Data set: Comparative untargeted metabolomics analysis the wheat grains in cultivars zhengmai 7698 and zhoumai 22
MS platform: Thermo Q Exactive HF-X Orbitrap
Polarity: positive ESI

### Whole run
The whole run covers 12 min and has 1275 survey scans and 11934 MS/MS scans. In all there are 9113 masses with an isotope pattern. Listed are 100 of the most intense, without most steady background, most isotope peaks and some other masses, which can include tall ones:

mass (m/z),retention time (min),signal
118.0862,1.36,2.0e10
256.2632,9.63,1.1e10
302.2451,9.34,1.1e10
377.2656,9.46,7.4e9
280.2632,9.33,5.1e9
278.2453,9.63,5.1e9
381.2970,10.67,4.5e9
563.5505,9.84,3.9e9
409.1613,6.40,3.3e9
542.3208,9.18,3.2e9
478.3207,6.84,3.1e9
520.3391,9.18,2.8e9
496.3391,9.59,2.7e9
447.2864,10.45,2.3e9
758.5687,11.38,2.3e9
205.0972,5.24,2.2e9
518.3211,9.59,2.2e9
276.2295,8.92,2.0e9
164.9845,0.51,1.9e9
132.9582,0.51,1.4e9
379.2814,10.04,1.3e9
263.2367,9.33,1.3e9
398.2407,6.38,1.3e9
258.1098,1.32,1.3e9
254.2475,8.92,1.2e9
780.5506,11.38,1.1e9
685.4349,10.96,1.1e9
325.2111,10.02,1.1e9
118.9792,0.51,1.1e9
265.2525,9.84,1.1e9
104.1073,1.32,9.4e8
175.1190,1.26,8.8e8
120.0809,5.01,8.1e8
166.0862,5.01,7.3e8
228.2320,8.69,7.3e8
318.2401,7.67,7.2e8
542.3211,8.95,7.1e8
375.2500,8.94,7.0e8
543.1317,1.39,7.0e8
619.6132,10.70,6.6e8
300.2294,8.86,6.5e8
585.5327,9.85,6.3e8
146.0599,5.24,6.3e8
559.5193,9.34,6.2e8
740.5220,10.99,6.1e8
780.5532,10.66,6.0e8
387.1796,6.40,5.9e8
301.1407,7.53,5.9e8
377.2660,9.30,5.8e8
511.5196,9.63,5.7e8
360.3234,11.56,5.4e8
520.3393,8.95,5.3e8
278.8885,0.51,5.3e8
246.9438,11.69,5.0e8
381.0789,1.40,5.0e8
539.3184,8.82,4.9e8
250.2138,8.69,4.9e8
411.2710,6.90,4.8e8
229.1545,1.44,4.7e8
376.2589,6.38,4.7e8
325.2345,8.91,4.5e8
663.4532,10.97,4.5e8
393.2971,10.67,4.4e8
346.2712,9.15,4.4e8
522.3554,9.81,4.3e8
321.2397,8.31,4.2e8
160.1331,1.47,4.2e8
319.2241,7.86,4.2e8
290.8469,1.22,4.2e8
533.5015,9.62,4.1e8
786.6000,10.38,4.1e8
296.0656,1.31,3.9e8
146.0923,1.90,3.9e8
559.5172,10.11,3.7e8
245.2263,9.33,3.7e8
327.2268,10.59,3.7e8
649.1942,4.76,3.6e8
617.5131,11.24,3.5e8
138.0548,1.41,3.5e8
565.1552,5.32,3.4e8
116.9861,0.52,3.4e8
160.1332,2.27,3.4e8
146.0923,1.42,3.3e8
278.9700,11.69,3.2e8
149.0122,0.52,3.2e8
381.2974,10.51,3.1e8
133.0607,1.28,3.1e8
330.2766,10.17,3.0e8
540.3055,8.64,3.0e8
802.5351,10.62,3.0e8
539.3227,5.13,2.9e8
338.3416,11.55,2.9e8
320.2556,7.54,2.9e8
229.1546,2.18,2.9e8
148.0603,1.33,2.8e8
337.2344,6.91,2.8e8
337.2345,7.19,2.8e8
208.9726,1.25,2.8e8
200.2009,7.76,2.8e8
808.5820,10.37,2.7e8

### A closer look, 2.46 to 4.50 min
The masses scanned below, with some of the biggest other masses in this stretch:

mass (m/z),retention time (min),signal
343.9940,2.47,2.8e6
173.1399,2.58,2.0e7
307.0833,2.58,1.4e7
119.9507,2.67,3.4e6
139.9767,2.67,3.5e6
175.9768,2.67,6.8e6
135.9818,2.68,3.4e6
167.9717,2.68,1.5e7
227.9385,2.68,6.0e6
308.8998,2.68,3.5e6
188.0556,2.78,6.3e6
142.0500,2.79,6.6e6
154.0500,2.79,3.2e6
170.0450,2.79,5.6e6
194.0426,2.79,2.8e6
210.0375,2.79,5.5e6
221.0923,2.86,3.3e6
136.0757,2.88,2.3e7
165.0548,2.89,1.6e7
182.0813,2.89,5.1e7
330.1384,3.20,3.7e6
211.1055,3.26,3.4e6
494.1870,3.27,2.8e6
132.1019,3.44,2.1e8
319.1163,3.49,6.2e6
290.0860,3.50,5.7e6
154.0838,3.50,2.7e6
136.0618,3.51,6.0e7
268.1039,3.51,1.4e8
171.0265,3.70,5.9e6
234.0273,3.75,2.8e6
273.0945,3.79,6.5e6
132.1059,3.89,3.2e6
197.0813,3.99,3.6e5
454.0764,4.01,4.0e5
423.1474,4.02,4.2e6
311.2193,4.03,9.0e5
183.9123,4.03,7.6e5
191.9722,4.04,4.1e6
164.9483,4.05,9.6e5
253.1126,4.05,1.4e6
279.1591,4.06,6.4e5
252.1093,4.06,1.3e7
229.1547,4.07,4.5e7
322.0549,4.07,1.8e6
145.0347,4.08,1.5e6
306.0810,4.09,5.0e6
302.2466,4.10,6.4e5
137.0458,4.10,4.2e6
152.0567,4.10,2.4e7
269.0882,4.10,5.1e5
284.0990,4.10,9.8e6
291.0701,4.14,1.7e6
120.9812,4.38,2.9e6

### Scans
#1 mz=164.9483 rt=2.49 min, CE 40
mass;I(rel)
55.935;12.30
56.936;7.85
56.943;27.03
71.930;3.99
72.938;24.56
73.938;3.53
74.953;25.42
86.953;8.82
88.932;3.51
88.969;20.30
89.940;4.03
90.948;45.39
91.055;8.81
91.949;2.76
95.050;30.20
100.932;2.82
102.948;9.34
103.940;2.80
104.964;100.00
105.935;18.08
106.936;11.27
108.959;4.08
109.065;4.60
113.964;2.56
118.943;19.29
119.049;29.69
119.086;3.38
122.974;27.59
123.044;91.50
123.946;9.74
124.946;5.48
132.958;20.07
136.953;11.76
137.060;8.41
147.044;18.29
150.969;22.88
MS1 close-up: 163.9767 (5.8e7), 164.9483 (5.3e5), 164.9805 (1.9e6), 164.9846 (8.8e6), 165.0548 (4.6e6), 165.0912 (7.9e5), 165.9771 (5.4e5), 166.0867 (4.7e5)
Likely inorganic or metal-containing ion. The spectrum may be mixed.

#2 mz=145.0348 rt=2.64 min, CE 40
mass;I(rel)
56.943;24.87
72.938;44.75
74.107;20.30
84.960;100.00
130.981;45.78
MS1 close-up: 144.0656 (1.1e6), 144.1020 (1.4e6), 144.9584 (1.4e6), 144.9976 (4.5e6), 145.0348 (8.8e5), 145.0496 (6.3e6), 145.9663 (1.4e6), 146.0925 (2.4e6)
Likely inorganic or metal-containing ion. The spectrum may be mixed.

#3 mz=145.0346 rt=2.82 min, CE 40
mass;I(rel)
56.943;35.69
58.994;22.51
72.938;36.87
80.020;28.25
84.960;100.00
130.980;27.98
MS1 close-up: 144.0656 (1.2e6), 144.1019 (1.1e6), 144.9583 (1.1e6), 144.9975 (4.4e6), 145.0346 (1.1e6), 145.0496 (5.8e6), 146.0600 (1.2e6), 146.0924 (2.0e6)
Likely inorganic or metal-containing ion. A better scan would help confirm this. The spectrum may be mixed.

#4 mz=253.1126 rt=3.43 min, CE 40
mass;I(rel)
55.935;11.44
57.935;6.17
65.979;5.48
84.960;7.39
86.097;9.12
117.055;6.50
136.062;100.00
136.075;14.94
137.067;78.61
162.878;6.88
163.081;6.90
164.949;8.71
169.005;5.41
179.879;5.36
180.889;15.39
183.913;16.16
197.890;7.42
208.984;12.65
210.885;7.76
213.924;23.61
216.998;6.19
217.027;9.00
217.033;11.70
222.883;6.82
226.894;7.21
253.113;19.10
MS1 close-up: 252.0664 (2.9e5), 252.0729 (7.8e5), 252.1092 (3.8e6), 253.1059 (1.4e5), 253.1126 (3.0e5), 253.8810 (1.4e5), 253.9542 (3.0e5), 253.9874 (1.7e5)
Tentatively Deoxyadenosine, Nc1ncnc2c1ncn2C1CC(O)C(CO)O1 (C10H13N5O3, [M+H]+). The selected precursor is its M+1 isotope peak.

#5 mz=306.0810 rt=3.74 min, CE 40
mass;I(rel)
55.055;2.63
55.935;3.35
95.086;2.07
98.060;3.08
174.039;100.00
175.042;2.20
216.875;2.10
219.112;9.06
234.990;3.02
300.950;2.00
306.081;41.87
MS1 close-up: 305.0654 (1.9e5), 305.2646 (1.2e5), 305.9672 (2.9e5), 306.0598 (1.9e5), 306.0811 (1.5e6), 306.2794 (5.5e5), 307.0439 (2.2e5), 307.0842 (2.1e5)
[M+Na]+ of C10H13N5O5; probably Guanosine, Nc1nc2c(ncn2C2OC(CO)C(O)C2O)c(=O)[nH]1 or a near isomer. Likely class: Purine nucleosides.
Structure candidates for C10H13N5O5 [M+Na]+, most likely first: Guanosine, Nc1nc2c(ncn2C2OC(CO)C(O)C2O)c(=O)[nH]1 0.38 | not listed 0.62
Fragment ions: 174.039: C5H5N5NaO+ | 306.081: C10H13N5NaO5+ (precursor)

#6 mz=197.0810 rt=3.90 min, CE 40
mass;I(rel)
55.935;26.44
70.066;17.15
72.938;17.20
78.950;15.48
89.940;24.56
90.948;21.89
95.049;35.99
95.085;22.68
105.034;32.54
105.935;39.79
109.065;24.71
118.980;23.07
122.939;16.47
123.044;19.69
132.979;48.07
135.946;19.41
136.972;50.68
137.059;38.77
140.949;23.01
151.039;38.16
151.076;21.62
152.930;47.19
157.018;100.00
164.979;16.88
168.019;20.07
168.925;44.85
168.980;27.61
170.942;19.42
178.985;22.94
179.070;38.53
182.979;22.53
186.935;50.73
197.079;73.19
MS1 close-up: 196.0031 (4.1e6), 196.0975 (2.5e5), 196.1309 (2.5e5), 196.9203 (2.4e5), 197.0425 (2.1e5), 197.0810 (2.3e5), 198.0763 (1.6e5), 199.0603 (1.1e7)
Losses from the precursor: H2O to 179.070, C2H6O to 151.039, C2H4O2 to 137.059. Fragments with one fitting formula: 109.065 C7H9O+, 95.085 C7H11+, 95.049 C6H7O+. No confident formula. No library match. The spectrum may be mixed.

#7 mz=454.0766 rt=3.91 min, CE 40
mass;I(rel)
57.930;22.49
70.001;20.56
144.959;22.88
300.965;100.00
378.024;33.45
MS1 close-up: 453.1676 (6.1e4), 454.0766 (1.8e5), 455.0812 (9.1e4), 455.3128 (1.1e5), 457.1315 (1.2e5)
Likely inorganic or metal-containing ion.

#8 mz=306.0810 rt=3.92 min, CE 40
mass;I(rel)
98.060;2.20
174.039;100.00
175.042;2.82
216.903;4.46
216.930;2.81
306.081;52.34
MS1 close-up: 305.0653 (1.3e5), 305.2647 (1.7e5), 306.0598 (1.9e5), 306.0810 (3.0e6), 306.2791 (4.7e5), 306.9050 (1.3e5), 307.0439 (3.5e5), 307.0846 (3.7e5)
[M+Na]+ of C10H13N5O5; probably Guanosine, Nc1nc2c(ncn2C2OC(CO)C(O)C2O)c(=O)[nH]1 or a near isomer. Likely class: Purine nucleosides.
Structure candidates for C10H13N5O5 [M+Na]+, most likely first: Guanosine, Nc1nc2c(ncn2C2OC(CO)C(O)C2O)c(=O)[nH]1 0.38 | not listed 0.62
Fragment ions: 174.039: C5H5N5NaO+ | 306.081: C10H13N5NaO5+ (precursor)

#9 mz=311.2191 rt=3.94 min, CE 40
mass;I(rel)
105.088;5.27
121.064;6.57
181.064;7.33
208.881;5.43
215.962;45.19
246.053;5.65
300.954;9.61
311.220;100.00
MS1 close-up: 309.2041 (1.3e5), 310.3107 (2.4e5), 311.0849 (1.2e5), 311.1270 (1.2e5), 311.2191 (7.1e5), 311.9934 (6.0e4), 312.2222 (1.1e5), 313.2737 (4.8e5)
Ion formula probably C16H32NaO4+. This ion alone may not settle the call.

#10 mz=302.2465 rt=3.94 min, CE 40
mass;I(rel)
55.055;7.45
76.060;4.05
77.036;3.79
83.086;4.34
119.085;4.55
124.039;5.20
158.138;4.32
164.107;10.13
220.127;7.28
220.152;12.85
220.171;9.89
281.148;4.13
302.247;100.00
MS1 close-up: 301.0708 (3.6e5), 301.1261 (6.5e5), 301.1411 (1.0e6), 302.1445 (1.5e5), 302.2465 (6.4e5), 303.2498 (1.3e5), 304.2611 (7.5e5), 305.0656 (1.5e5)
Ion formula probably C20H32NO+. A better scan would help confirm this.

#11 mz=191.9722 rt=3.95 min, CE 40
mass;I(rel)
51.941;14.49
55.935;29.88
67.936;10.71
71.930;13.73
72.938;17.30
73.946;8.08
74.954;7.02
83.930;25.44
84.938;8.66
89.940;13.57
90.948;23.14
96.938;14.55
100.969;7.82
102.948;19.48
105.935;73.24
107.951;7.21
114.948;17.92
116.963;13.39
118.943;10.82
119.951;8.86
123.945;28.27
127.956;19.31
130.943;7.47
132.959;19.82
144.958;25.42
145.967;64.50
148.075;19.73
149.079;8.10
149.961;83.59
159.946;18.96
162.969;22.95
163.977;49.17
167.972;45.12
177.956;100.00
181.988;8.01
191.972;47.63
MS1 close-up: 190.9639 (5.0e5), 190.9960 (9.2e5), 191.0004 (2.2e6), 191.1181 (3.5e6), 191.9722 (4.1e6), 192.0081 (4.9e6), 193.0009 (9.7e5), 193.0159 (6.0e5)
Likely inorganic or metal-containing ion. The spectrum may be mixed.

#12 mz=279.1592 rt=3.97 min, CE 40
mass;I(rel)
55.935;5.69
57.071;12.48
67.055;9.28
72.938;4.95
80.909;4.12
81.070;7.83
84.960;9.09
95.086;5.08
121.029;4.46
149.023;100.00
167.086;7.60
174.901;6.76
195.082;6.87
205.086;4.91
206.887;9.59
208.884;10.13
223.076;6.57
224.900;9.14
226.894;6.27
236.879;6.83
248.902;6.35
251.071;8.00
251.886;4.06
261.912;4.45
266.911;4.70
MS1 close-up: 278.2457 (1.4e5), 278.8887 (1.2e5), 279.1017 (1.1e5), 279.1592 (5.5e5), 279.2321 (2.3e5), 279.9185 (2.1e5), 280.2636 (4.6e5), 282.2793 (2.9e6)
[M+H]+ of C16H22O4; a weak lead is Dibutyl phthalate, CCCCOC(=O)c1ccccc1C(=O)OCCCC or something close to it. Likely class: Benzene and substituted derivatives. The spectrum may be mixed.
Fragment ions: 57.071: C4H9+ | 67.055: C5H7+ | 81.070: C6H9+ | 95.086: C7H11+ | 121.029: C7H5O2+ | 149.023: C8H5O3+ | 167.086: C13H11+ | 195.082: C14H11O+ | 205.086: C12H13O3+ loss of C4H10O

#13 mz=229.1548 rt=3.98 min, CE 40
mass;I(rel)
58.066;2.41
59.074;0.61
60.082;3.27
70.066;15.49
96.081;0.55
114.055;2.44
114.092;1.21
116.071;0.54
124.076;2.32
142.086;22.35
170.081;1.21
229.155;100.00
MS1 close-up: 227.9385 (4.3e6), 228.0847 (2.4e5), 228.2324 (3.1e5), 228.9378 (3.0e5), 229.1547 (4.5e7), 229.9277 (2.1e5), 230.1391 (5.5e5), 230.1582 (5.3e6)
[M]+ of C11H21N2O3, probably Tmap, CC(C(=O)N1CCCC1C(=O)[O-])[N+](C)(C)C. Likely class: Carboxylic acids and derivatives.
Structure candidates for C11H20N2O3 [M]+, most likely first: Tmap, CC(C(=O)N1CCCC1C(=O)[O-])[N+](C)(C)C 0.71 | not listed 0.29
Fragment ions: 58.066: C3H8N+ | 60.082: C3H10N+ protonated trimethylamine | 70.066: C4H8N+ pyrrolinium (proline/pyrrolidine immonium) | 114.055: C5H8NO2+ | 114.092: C6H12NO+ | 124.076: C7H10NO+ | 142.086: C7H12NO2+ loss of C4H9NO | 170.081: C8H12NO3+ loss of C3H9N | 229.155: C11H21N2O3+ (precursor)

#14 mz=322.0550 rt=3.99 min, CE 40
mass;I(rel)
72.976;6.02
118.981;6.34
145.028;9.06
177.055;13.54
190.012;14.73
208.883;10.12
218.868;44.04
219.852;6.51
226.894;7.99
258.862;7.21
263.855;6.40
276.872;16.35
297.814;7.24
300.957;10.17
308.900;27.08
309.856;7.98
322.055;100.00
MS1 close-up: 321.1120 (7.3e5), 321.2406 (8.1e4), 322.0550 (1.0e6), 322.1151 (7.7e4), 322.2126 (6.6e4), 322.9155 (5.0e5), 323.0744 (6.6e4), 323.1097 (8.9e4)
This mass peaks at the same time as that of scan 5, and the two masses fit one molecule, C10H13N5O5, as [M+Na]+ there and [M+K]+ here. That would make the ion C10H13KN5O5+.

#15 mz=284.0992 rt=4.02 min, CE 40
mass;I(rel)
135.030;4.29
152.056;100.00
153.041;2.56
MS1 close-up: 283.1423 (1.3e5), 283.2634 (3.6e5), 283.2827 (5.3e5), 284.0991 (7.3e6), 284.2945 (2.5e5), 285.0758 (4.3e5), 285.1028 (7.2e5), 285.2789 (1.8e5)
This mass peaks at the same time as that of scan 5, and together they fit one molecule, C10H13N5O5, as [M+Na]+ there and [M+H]+ here. So this ion is probably C10H14N5O5+.
Structure candidates for C10H13N5O5 [M+H]+, most likely first: Guanosine, Nc1nc2c(ncn2C2OC(CO)C(O)C2O)c(=O)[nH]1 0.38 | not listed 0.62
Fragment ions: 135.030: C5H3N4O+ | 152.056: C5H6N5O+

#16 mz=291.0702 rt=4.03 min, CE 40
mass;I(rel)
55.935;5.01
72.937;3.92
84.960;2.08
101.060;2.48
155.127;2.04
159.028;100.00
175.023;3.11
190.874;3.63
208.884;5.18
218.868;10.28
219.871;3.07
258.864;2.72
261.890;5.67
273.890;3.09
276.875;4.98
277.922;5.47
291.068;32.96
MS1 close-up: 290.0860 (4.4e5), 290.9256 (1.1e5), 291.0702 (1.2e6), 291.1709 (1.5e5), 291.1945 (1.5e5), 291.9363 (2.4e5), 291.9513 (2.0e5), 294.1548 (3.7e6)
[M+Na]+ of C10H12N4O5, probably Inosine, O=c1nc[nH]c2c1ncn2C1OC(CO)C(O)C1O. Likely class: Purine nucleosides.
Structure candidates for C10H12N4O5 [M+Na]+, most likely first: Inosine, O=c1nc[nH]c2c1ncn2C1OC(CO)C(O)C1O 0.79 | not listed 0.21
Fragment ions: 159.028: C5H4N4NaO+ | 291.068: C10H12N4NaO5+ (precursor)

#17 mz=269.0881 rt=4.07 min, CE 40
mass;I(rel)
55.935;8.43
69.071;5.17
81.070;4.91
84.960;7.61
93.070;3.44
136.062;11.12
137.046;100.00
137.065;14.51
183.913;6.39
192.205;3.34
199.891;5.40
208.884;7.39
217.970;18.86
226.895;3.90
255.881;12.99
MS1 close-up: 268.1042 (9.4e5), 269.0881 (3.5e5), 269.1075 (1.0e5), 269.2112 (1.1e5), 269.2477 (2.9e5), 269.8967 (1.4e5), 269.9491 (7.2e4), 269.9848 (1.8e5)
Appears at about the same time as scan 16, and the two masses fit one molecule, C10H12N4O5, as [M+Na]+ there and [M+H]+ here. The ion is then C10H13N4O5+.
Structure candidates for C10H12N4O5 [M+H]+, most likely first: Inosine, O=c1nc[nH]c2c1ncn2C1OC(CO)C(O)C1O 0.29 | Allopurinol riboside, OCC1OC(n2ncc3c(O)ncnc32)C(O)C1O 0.11 | 2-(6-hydroxy-9H-purin-2-yl)oxane-3,4,5-triol, Oc1nc(C2OCC(O)C(O)C2O)nc2[nH]cnc12 0.09 | not listed 0.51
Fragment ions: 69.071: C5H9+ | 81.070: C6H9+ | 137.046: C5H5N4O+

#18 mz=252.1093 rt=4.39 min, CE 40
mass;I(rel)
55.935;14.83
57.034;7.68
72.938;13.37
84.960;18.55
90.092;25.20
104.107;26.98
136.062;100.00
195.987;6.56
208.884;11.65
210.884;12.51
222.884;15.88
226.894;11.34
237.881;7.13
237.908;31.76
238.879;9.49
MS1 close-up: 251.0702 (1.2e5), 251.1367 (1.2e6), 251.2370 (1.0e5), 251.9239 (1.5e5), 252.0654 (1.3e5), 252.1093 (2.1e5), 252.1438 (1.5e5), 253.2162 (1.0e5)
The ion is C10H14N5O3+. A better scan would help confirm this. The spectrum may be mixed.

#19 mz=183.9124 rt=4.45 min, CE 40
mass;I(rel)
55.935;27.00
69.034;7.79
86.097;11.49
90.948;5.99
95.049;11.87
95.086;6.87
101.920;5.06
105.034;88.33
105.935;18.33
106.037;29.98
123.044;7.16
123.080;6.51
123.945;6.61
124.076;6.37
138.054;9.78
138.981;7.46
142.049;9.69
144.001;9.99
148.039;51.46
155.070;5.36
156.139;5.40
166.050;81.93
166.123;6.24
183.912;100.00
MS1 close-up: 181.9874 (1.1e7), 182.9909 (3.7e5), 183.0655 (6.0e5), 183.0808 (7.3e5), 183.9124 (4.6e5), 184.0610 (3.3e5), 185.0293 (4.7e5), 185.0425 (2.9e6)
No confident formula. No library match. The spectrum may be mixed.

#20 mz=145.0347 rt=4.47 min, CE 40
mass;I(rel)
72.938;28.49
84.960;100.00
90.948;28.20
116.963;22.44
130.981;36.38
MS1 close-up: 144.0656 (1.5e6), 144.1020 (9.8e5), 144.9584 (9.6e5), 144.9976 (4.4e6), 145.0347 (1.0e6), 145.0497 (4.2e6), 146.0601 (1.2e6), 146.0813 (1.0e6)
Likely inorganic or metal-containing ion. The spectrum may be mixed.

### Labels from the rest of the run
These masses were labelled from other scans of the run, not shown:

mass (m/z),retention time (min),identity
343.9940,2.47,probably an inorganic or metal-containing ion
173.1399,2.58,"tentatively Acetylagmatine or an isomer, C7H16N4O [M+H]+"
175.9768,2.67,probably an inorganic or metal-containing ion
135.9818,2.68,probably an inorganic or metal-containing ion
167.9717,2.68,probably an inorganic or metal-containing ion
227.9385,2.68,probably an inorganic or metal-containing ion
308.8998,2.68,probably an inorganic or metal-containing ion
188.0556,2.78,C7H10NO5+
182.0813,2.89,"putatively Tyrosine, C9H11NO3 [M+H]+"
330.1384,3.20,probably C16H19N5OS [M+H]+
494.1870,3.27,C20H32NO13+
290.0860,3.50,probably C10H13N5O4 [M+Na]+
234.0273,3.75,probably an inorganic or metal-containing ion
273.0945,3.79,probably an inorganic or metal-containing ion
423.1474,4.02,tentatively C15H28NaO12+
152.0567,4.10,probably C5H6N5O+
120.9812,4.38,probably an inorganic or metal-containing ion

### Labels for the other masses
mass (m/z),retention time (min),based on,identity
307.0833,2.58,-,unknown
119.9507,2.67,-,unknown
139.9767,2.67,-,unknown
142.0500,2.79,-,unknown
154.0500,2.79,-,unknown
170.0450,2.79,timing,probably [M+H-H2O]+ of the molecule that gives 188.0556 (C7H9NO5)
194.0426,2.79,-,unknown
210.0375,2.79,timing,probably [M+Na]+ of the molecule that gives 188.0556 (C7H9NO5)
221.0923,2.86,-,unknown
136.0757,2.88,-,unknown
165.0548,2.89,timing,probably [M+H-NH3]+ of the molecule that gives 182.0813 (putatively Tyrosine)
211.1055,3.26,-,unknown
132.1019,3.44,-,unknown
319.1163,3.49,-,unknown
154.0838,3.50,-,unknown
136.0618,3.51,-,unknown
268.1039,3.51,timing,probably [M+H]+ of the molecule that gives 290.0860 (C10H13N5O4)
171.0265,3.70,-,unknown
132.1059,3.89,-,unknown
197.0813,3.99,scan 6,unknown
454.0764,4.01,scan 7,probably an inorganic or metal-containing ion
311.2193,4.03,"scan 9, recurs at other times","tentatively C16H32NaO4+ (perhaps background, or a peak's tail)"
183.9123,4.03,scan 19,unknown
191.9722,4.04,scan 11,probably an inorganic or metal-containing ion
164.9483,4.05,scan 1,probably an inorganic or metal-containing ion
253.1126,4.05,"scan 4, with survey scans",probably an isotope peak of 252.1093
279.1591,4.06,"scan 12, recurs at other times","tentatively Dibutyl phthalate or an isomer, C16H22O4 [M+H]+ (the spectrum may be mixed), usually a lab contaminant (perhaps background, or a peak's tail)"
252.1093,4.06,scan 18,probably C10H14N5O3+ (the spectrum may be mixed)
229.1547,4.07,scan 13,"likely Tmap, C11H21N2O3 [M]+"
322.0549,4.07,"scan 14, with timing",probably [M+K]+ of the molecule that gives 306.0810 (likely Guanosine or an isomer)
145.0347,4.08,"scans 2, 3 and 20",probably an inorganic or metal-containing ion
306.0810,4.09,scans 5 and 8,"likely Guanosine or an isomer, C10H13N5O5 [M+Na]+"
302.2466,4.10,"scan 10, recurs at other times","tentatively C20H32NO+ (perhaps background, or a peak's tail)"
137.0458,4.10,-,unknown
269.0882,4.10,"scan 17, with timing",probably [M+H]+ of the molecule that gives 291.0701 (likely Inosine)
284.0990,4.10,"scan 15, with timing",probably [M+H]+ of the molecule that gives 306.0810 (likely Guanosine or an isomer)
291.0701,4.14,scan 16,"likely Inosine, C10H12N4O5 [M+Na]+"

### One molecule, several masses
- At 2.78 min, 3 masses probably come from one molecule, C7H9NO5: 188.0556 [M+H]+, 210.0375 [M+Na]+ and 170.0450 [M+H-H2O]+.
- At 2.89 min, 2 masses probably come from one molecule, putatively Tyrosine (C9H11NO3): 182.0813 [M+H]+ and 165.0548 [M+H-NH3]+.
- At 3.50 min, 2 masses probably come from one molecule, C10H13N5O4: 290.0860 [M+Na]+ and 268.1039 [M+H]+.
- At 4.09 min, 3 masses probably come from one molecule, likely Guanosine or an isomer (C10H13N5O5): 306.0810 [M+Na]+, 284.0990 [M+H]+ and 322.0549 [M+K]+.
- At 4.14 min, 2 masses probably come from one molecule, likely Inosine (C10H12N4O5): 291.0701 [M+Na]+ and 269.0882 [M+H]+.